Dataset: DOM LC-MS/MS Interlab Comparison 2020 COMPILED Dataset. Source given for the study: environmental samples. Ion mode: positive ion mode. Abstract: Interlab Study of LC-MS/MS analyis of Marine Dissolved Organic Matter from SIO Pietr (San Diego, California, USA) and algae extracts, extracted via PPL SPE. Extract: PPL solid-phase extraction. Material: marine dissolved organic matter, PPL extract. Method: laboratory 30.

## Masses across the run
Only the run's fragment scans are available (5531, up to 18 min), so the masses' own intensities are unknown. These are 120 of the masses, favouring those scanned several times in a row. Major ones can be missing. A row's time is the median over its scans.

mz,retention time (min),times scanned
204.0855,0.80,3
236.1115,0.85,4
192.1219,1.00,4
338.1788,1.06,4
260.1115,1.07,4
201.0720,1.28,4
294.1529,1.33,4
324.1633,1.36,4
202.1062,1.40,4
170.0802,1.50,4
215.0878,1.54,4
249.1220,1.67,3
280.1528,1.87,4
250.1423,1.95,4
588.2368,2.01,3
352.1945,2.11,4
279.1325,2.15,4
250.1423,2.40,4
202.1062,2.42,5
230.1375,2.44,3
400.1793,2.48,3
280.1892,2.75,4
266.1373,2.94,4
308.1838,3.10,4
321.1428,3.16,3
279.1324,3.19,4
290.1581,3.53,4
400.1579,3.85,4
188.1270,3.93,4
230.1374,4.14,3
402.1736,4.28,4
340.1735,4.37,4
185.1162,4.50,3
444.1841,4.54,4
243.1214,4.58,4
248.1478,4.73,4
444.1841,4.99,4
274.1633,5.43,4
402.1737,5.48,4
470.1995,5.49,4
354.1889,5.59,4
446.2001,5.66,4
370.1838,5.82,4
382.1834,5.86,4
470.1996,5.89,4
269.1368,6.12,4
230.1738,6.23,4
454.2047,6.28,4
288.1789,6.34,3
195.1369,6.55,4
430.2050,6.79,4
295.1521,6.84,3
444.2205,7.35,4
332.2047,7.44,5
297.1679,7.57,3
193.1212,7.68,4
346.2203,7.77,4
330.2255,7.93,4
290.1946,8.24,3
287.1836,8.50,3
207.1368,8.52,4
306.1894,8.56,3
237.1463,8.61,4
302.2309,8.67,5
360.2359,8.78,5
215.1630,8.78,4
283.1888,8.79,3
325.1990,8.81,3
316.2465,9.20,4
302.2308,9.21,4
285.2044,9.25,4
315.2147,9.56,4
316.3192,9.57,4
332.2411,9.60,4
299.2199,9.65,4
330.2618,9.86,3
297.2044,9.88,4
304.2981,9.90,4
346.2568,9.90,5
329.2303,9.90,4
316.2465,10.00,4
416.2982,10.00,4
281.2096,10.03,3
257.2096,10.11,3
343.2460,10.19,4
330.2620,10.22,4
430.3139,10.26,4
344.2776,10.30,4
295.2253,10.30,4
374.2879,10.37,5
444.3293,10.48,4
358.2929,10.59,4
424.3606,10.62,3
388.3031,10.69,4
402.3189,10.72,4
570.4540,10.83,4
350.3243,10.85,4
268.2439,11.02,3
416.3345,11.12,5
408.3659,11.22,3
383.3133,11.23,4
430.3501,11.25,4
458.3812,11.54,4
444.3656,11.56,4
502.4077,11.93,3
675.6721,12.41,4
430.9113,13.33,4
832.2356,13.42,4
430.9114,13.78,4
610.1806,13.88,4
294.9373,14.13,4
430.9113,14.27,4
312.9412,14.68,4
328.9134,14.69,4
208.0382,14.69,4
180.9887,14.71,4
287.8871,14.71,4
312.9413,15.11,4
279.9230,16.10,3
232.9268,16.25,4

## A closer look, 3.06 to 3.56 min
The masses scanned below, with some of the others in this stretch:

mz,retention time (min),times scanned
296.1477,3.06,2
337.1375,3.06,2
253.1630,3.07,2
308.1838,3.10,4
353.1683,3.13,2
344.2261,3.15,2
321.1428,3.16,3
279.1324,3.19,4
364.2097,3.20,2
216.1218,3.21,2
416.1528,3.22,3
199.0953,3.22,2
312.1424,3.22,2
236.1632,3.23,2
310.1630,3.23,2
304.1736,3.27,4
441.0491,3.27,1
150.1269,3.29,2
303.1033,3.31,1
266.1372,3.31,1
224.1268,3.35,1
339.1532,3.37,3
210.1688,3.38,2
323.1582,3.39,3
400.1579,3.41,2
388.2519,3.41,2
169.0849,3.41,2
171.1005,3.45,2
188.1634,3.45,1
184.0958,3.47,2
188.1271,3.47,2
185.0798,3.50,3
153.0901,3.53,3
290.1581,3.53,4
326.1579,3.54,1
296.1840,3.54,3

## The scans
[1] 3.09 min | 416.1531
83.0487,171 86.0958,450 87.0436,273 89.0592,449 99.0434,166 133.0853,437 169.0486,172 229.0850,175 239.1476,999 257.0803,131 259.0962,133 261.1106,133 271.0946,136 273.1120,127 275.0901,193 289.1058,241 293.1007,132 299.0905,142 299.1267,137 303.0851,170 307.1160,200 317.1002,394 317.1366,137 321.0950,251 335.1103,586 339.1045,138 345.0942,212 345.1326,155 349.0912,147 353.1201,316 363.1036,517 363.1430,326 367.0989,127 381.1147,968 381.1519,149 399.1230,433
The ion is C18H26NO10+.
Peak assignments:
381.1147 C18H21O9+ (H2O + NH3 lost)
353.1201 C17H21O8+ (CH5NO2 lost)
345.0942 C18H17O7+
339.1045 C16H19O8+ (C2H7NO2 lost)
335.1103 C17H19O7+
321.0950 C16H17O7+
317.1002 C17H17O6+
307.1160 C16H19O6+
303.0851 C16H15O6+
299.0905 C17H15O5+
293.1007 C15H17O6+
289.1058 C16H17O5+
275.0901 C15H15O5+
271.0946 C16H15O4+
261.1106 C15H17O4+
257.0803 C15H13O4+
169.0486 C8H9O4+
133.0853 C6H13O3+
99.0434 C5H7O2+
89.0592 C4H9O2+
87.0436 C4H7O2+
83.0487 C5H7O+

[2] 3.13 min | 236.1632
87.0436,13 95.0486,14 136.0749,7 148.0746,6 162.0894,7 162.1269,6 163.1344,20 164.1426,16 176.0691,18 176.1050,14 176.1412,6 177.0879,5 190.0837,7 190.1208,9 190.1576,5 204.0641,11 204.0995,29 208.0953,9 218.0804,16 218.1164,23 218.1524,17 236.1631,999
The ion is C14H22NO2+.
Peak assignments:
236.1631 C14H22NO2+ (precursor)
218.1524 C14H20NO+ (H2O lost)
190.1576 C13H20N+ (CH2O2 lost)
190.1208 C12H16NO+ (C2H6O lost)
176.1050 C11H14NO+ (C3H8O lost)
164.1426 C11H18N+ (C3H4O2 lost)
163.1344 C11H17N+•
162.1269 C11H16N+ (C3H6O2 lost)
162.0894 C10H12NO+ (C4H10O lost)
148.0746 C9H10NO+ (C5H12O lost)
136.0749 C8H10NO+
95.0486 C6H7O+
87.0436 C4H7O2+

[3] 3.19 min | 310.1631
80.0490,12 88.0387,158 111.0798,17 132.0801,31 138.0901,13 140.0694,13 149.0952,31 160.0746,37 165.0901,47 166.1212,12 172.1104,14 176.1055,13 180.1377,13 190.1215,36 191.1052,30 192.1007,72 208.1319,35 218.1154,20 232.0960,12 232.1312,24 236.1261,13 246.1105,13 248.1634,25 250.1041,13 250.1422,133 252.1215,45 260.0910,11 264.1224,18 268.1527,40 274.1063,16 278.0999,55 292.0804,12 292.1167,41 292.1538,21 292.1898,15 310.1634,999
The ion is C16H24NO5+.
Peak assignments:
310.1634 C16H24NO5+ (precursor)
268.1527 C14H22NO4+ (C2H2O lost)
264.1224 C14H18NO4+ (C2H6O lost)
252.1215 C13H18NO4+ (C3H6O lost)
250.1422 C14H20NO3+ (C2H4O2 lost)
248.1634 C15H22NO2+ (CH2O3 lost)
246.1105 C14H16NO3+
236.1261 C13H18NO3+ (C3H6O2 lost)
232.1312 C14H18NO2+ (C2H6O3 lost)
232.0960 C13H14NO3+
218.1154 C13H16NO2+ (C3H8O3 lost)
208.1319 C12H18NO2+
192.1007 C11H14NO2+
191.1052 C12H15O2+
190.1215 C12H16NO+
180.1377 C11H18NO+
176.1055 C11H14NO+
172.1104 C12H14N+
166.1212 C10H16NO+
165.0901 C10H13O2+
160.0746 C10H10NO+
149.0952 C10H13O+
140.0694 C7H10NO2+
138.0901 C8H12NO+
132.0801 C9H10N+
111.0798 C7H11O+
88.0387 C3H6NO2+
80.0490 C5H6N+

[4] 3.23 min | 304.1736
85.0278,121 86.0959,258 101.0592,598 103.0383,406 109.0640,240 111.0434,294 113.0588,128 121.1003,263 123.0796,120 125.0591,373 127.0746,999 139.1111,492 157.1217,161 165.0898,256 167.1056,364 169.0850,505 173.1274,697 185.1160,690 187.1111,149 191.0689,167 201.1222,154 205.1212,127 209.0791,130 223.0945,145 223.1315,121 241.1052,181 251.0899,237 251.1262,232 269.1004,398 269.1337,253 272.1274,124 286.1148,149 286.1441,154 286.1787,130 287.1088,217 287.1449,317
The ion is C14H26NO6+.
Peak assignments:
251.1262 C14H19O4+ (2 H2O + NH3 lost)
241.1052 C12H17O5+
223.1315 C13H19O3+
223.0945 C12H15O4+
209.0791 C11H13O4+
205.1212 C13H17O2+
191.0689 C11H11O3+
187.1111 C13H15O+
185.1160 C10H17O3+
169.0850 C9H13O3+
167.1056 C10H15O2+
165.0898 C10H13O2+
157.1217 C9H17O2+
139.1111 C9H15O+
127.0746 C7H11O2+
125.0591 C7H9O2+
123.0796 C8H11O+
121.1003 C9H13+
113.0588 C6H9O2+
111.0434 C6H7O2+
109.0640 C7H9O+
103.0383 C4H7O3+
101.0592 C5H9O2+
85.0278 C4H5O2+

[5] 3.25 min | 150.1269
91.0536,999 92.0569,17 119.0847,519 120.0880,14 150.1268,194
The ion is C10H16N+. Likely class: Benzene and substituted derivatives.
Peak assignments:
150.1268 C10H16N+ (precursor)
119.0847 C9H11+ (CH5N lost)
91.0536 C7H7+ (C3H9N lost)

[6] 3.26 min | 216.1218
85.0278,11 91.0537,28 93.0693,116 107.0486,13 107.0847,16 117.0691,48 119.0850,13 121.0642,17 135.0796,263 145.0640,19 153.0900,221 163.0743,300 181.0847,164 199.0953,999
Level 3: related to the [M+NH4]+ ion of Isolactarorufin, CC1(C)CC2C(C1)C(C)(O)C13CC1(COC3=O)C2O, with -C5H8 (-68.0626 Da). Ion C10H18NO4+, neutral C10H14O4. The formula is firmer than the structure.
Peak assignments:
199.0953 C10H15O4+ (NH3 lost)
181.0847 C10H13O3+ (H2O + NH3 lost)
163.0743 C10H11O2+ (2 H2O + NH3 lost)
153.0900 C9H13O2+ (CH5NO2 lost)
145.0640 C10H9O+
135.0796 C9H11O+
121.0642 C8H9O+
119.0850 C9H11+
117.0691 C9H9+
107.0847 C8H11+
107.0486 C7H7O+
93.0693 C7H9+
91.0537 C7H7+

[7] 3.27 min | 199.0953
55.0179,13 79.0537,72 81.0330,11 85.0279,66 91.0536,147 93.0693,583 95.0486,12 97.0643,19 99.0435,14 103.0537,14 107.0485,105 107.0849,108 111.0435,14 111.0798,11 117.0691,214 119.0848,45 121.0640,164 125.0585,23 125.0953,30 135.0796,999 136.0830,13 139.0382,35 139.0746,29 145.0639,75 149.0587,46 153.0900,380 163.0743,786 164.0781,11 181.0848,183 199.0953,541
Elutes with scan 6, and the two masses fit one molecule, C10H14O4, as [M+NH4]+ there and [M+H]+ here. That would make the ion C10H15O4+.
Peak assignments:
199.0953 C10H15O4+ (precursor)
181.0848 C10H13O3+ (H2O lost)
163.0743 C10H11O2+ (2 H2O lost)
153.0900 C9H13O2+ (CH2O2 lost)
149.0587 C9H9O2+
145.0639 C10H9O+ (3 H2O lost)
135.0796 C9H11O+ (CH2O2 + H2O lost)
121.0640 C8H9O+ (C2H6O3 lost)
119.0848 C9H11+ (CH4O4 lost)
117.0691 C9H9+
107.0849 C8H11+ (C2H4O4 lost)
107.0485 C7H7O+ (C3H8O3 lost)
93.0693 C7H9+
91.0536 C7H7+
85.0279 C4H5O2+
79.0537 C6H7+

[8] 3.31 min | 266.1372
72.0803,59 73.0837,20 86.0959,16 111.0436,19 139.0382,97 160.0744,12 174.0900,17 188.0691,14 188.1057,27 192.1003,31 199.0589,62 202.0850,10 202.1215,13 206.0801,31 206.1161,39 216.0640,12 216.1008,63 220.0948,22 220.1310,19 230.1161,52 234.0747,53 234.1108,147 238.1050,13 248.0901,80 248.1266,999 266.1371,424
The ion is C14H20NO4+.
Peak assignments:
266.1371 C14H20NO4+ (precursor)
248.1266 C14H18NO3+ (H2O lost)
234.1108 C13H16NO3+ (CH4O lost)
230.1161 C14H16NO2+ (2 H2O lost)
216.1008 C13H14NO2+
139.0382 C7H7O3+
72.0803 C4H10N+

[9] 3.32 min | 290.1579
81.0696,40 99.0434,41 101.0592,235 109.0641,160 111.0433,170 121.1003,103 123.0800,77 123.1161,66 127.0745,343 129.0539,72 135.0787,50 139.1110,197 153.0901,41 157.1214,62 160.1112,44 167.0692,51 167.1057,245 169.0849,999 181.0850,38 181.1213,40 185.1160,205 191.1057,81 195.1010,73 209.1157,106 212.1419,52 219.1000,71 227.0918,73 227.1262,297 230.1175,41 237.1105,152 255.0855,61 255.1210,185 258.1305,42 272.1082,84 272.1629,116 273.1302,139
The ion is C13H24NO6+.
Peak assignments:
255.1210 C13H19O5+ (H2O + NH3 lost)
237.1105 C13H17O4+ (2 H2O + NH3 lost)
227.1262 C12H19O4+ (CH5NO2 lost)
219.1000 C13H15O3+
209.1157 C12H17O3+
195.1010 C11H15O3+
191.1057 C12H15O2+
185.1160 C10H17O3+
181.1213 C11H17O2+
169.0849 C9H13O3+
167.1057 C10H15O2+
160.1112 C11H14N+
157.1214 C9H17O2+
153.0901 C9H13O2+
139.1110 C9H15O+
135.0787 C9H11O+
129.0539 C6H9O3+
127.0745 C7H11O2+
123.1161 C9H15+
123.0800 C8H11O+
121.1003 C9H13+
111.0433 C6H7O2+
109.0641 C7H9O+
101.0592 C5H9O2+
99.0434 C5H7O2+

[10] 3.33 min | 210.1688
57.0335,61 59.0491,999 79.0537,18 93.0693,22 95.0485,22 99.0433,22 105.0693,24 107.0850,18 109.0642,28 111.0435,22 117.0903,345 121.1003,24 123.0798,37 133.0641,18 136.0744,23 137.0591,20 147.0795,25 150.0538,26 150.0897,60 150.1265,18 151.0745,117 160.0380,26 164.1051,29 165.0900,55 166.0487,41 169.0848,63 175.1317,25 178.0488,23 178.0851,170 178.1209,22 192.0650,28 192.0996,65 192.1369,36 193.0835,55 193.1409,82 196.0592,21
C9H24NO4+; most likely C9H20O4 as [M+NH4]+. No structure assigned. Likely class: Organooxygen compounds.
Peak assignments:
117.0903 C6H13O2+
59.0491 C3H7O+
57.0335 C3H5O+

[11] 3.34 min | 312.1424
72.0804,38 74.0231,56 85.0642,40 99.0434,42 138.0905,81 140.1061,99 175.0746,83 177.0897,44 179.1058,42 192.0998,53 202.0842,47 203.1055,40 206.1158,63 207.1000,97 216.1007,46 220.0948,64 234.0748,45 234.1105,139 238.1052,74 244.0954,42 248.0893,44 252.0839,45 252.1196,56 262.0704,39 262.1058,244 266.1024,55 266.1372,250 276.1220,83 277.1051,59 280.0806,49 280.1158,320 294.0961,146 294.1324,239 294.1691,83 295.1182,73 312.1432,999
C15H22NO6+; most likely C15H21NO6 as [M+H]+. No structure assigned.
Peak assignments:
312.1432 C15H22NO6+ (precursor)
294.1324 C15H20NO5+ (H2O lost)
280.1158 C14H18NO5+ (CH4O lost)
277.1051 C15H17O5+ (H2O + NH3 lost)
276.1220 C15H18NO4+ (2 H2O lost)
266.1372 C14H20NO4+ (CH2O2 lost)
262.1058 C14H16NO4+
248.0893 C13H14NO4+
244.0954 C14H14NO3+
238.1052 C12H16NO4+ (C3H6O2 lost)
234.1105 C13H16NO3+ (C2H6O3 lost)
234.0748 C12H12NO4+
220.0948 C12H14NO3+ (C3H8O3 lost)
216.1007 C13H14NO2+
207.1000 C12H15O3+
206.1158 C12H16NO2+
203.1055 C13H15O2+
202.0842 C12H12NO2+
192.0998 C11H14NO2+
179.1058 C11H15O2+
177.0897 C11H13O2+
175.0746 C11H11O2+
140.1061 C8H14NO+
138.0905 C8H12NO+
99.0434 C5H7O2+
85.0642 C5H9O+
74.0231 C2H4NO2+
72.0804 C4H10N+

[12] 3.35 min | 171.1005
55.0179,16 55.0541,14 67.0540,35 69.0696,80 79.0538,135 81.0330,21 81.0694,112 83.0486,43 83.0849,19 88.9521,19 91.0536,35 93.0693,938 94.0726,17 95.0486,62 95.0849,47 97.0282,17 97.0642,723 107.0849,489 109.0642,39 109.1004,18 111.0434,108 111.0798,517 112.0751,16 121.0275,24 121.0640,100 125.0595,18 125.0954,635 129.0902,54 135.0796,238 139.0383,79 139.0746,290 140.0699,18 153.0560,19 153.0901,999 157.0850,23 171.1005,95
The ion is C9H15O3+.
Peak assignments:
171.1005 C9H15O3+ (precursor)
153.0901 C9H13O2+ (H2O lost)
139.0746 C8H11O2+ (CH4O lost)
135.0796 C9H11O+ (2 H2O lost)
129.0902 C7H13O2+ (C2H2O lost)
125.0954 C8H13O+ (CH2O2 lost)
121.0640 C8H9O+
111.0798 C7H11O+ (C2H4O2 lost)
111.0434 C6H7O2+ (C3H8O lost)
107.0849 C8H11+ (CH2O2 + H2O lost)
97.0642 C6H9O+ (C3H6O2 lost)
95.0849 C7H11+ (C2H4O3 lost)
95.0486 C6H7O+ (C3H8O2 lost)
93.0693 C7H9+ (C2H6O3 lost)
83.0486 C5H7O+ (C4H8O2 lost)
81.0694 C6H9+ (C3H6O3 lost)
79.0538 C6H7+ (C3H8O3 lost)
69.0696 C5H9+

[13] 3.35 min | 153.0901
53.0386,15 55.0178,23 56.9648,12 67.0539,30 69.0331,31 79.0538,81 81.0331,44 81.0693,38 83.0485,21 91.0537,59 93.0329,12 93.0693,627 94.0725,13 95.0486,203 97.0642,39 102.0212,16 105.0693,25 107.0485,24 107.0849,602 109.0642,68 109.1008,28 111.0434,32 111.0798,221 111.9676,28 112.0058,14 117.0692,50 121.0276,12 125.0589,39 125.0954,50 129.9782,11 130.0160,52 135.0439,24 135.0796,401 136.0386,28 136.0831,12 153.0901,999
The ion is C9H13O2+. May be an in-source fragment.
Peak assignments:
153.0901 C9H13O2+ (precursor)
135.0796 C9H11O+ (H2O lost)
125.0954 C8H13O+ (CO lost)
125.0589 C7H9O2+ (C2H4 lost)
117.0692 C9H9+ (2 H2O lost)
111.0798 C7H11O+ (C2H2O lost)
111.0434 C6H7O2+ (C3H6 lost)
109.1008 C8H13+ (CO2 lost)
109.0642 C7H9O+ (C2H4O lost)
107.0849 C8H11+ (CH2O2 lost)
97.0642 C6H9O+ (C3H4O lost)
95.0486 C6H7O+ (C3H6O lost)
93.0693 C7H9+ (C2H4O2 lost)
91.0537 C7H7+ (C2H6O2 lost)
81.0693 C6H9+ (C3H4O2 lost)
81.0331 C5H5O+ (C4H8O lost)
79.0538 C6H7+ (C3H6O2 lost)
69.0331 C4H5O+ (C5H8O lost)
67.0539 C5H7+ (C4H6O2 lost)

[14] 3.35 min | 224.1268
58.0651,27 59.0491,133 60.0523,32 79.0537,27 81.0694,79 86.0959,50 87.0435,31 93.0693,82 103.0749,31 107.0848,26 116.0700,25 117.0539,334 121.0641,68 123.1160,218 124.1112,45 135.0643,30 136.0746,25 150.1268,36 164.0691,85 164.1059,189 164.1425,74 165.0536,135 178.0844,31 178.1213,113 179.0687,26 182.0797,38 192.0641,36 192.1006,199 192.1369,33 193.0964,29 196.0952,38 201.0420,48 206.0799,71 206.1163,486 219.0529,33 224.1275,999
The ion is C12H18NO3+.
Peak assignments:
224.1275 C12H18NO3+ (precursor)
206.1163 C12H16NO2+ (H2O lost)
196.0952 C10H14NO3+ (C2H4 lost)
192.1006 C11H14NO2+ (CH4O lost)
182.0797 C9H12NO3+ (C3H6 lost)
179.0687 C10H11O3+ (C2H7N lost)
178.1213 C11H16NO+ (CH2O2 lost)
178.0844 C10H12NO2+ (C2H6O lost)
165.0536 C9H9O3+ (C3H9N lost)
164.1059 C10H14NO+ (C2H4O2 lost)
164.0691 C9H10NO2+ (C3H8O lost)
150.1268 C10H16N+ (C2H2O3 lost)
136.0746 C8H10NO+ (C4H8O2 lost)
124.1112 C8H14N+
123.1160 C9H15+
121.0641 C8H9O+
117.0539 C5H9O3+
116.0700 C5H10NO2+
107.0848 C8H11+
103.0749 C5H11O2+
93.0693 C7H9+
87.0435 C4H7O2+
86.0959 C5H12N+
81.0694 C6H9+
79.0537 C6H7+
59.0491 C3H7O+
58.0651 C3H8N+

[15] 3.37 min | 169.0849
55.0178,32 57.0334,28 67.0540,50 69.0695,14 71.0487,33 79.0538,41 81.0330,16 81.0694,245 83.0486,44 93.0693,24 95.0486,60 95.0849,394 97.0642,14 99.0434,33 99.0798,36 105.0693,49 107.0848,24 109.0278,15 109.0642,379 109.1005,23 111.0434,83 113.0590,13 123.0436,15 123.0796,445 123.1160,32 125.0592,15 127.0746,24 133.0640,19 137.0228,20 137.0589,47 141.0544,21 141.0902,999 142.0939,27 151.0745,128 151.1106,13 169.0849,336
The ion is C9H13O3+.
Peak assignments:
169.0849 C9H13O3+ (precursor)
151.0745 C9H11O2+ (H2O lost)
141.0902 C8H13O2+ (CO lost)
137.0589 C8H9O2+ (CH4O lost)
123.0796 C8H11O+ (CH2O2 lost)
111.0434 C6H7O2+ (C3H6O lost)
109.0642 C7H9O+ (C2H4O2 lost)
105.0693 C8H9+ (CH2O2 + H2O lost)
95.0849 C7H11+ (C2H2O3 lost)
95.0486 C6H7O+ (C3H6O2 lost)
83.0486 C5H7O+ (C4H6O2 lost)
81.0694 C6H9+ (C3H4O3 lost)
79.0538 C6H7+ (C3H6O3 lost)
67.0540 C5H7+

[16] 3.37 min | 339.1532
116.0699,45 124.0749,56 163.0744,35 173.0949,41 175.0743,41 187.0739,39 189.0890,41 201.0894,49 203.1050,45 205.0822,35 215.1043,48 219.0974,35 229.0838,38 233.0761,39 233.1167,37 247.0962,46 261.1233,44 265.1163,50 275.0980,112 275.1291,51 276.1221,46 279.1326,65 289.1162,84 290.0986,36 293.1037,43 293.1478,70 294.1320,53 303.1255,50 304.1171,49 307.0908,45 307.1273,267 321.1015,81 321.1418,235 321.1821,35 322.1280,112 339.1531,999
The ion is C16H23N2O6+.
Peak assignments:
339.1531 C16H23N2O6+ (precursor)
321.1418 C16H21N2O5+ (H2O lost)
307.1273 C15H19N2O5+ (CH4O lost)
304.1171 C16H18NO5+ (H2O + NH3 lost)
294.1320 C15H20NO5+ (CH3NO lost)
293.1478 C15H21N2O4+ (CH2O2 lost)
289.1162 C15H17N2O4+
279.1326 C14H19N2O4+ (C2H4O2 lost)
276.1221 C15H18NO4+ (CH5NO2 lost)
265.1163 C13H17N2O4+ (C3H6O2 lost)
233.1167 C14H17O3+
233.0761 C8H13N2O6+
229.0838 C14H13O3+
203.1050 C13H15O2+
201.0894 C13H13O2+
189.0890 C12H13O2+
187.0739 C12H11O2+
175.0743 C11H11O2+
173.0949 C12H13O+
163.0744 C10H11O2+
124.0749 C7H10NO+
116.0699 C5H10NO2+

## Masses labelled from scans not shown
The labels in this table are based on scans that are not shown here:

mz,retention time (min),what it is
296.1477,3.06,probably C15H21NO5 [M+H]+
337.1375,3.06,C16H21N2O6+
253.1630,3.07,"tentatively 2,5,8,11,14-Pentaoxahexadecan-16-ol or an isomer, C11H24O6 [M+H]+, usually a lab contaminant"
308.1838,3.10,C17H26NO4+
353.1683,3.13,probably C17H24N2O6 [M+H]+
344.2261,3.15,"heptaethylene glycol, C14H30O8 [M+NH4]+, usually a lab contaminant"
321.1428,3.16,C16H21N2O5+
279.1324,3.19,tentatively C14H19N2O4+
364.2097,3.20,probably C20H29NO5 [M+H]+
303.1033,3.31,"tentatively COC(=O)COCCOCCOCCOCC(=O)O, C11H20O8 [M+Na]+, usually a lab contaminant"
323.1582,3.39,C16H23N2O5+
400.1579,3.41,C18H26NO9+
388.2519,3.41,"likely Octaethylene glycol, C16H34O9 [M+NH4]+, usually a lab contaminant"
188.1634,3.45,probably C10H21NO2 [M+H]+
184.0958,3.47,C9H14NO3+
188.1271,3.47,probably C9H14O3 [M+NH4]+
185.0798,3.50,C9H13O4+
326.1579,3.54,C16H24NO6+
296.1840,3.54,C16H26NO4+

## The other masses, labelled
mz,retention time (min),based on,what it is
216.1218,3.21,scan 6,probably C10H14O4 [M+NH4]+
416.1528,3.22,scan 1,C18H26NO10+
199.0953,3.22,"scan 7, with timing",probably [M+H]+ of the molecule that gives 216.1218 (C10H14O4)
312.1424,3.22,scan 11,probably C15H21NO6 [M+H]+
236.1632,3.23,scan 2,C14H22NO2+
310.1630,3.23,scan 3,C16H24NO5+
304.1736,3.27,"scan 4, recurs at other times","C14H26NO6+ (perhaps background, or a peak's tail)"
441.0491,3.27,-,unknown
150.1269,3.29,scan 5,C10H16N+
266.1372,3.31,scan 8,C14H20NO4+
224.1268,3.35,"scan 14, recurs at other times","C12H18NO3+ (perhaps background, or a peak's tail)"
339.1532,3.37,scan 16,C16H23N2O6+
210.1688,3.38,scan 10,probably C9H20O4 [M+NH4]+
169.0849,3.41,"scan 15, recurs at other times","C9H13O3+ (perhaps background, or a peak's tail)"
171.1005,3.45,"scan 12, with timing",probably [M+H]+ of the molecule that gives 188.1271 (C9H14O3)
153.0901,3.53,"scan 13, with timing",probably [M+H-H2O]+ of the molecule that gives 188.1271 (C9H14O3)
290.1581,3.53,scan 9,C13H24NO6+

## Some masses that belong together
- At 3.21 min, 2 masses probably come from one molecule, C10H14O4: 216.1218 [M+NH4]+ and 199.0953 [M+H]+.
- At 3.47 min, 3 masses probably come from one molecule, C9H14O3: 188.1271 [M+NH4]+, 171.1005 [M+H]+ and 153.0901 [M+H-H2O]+.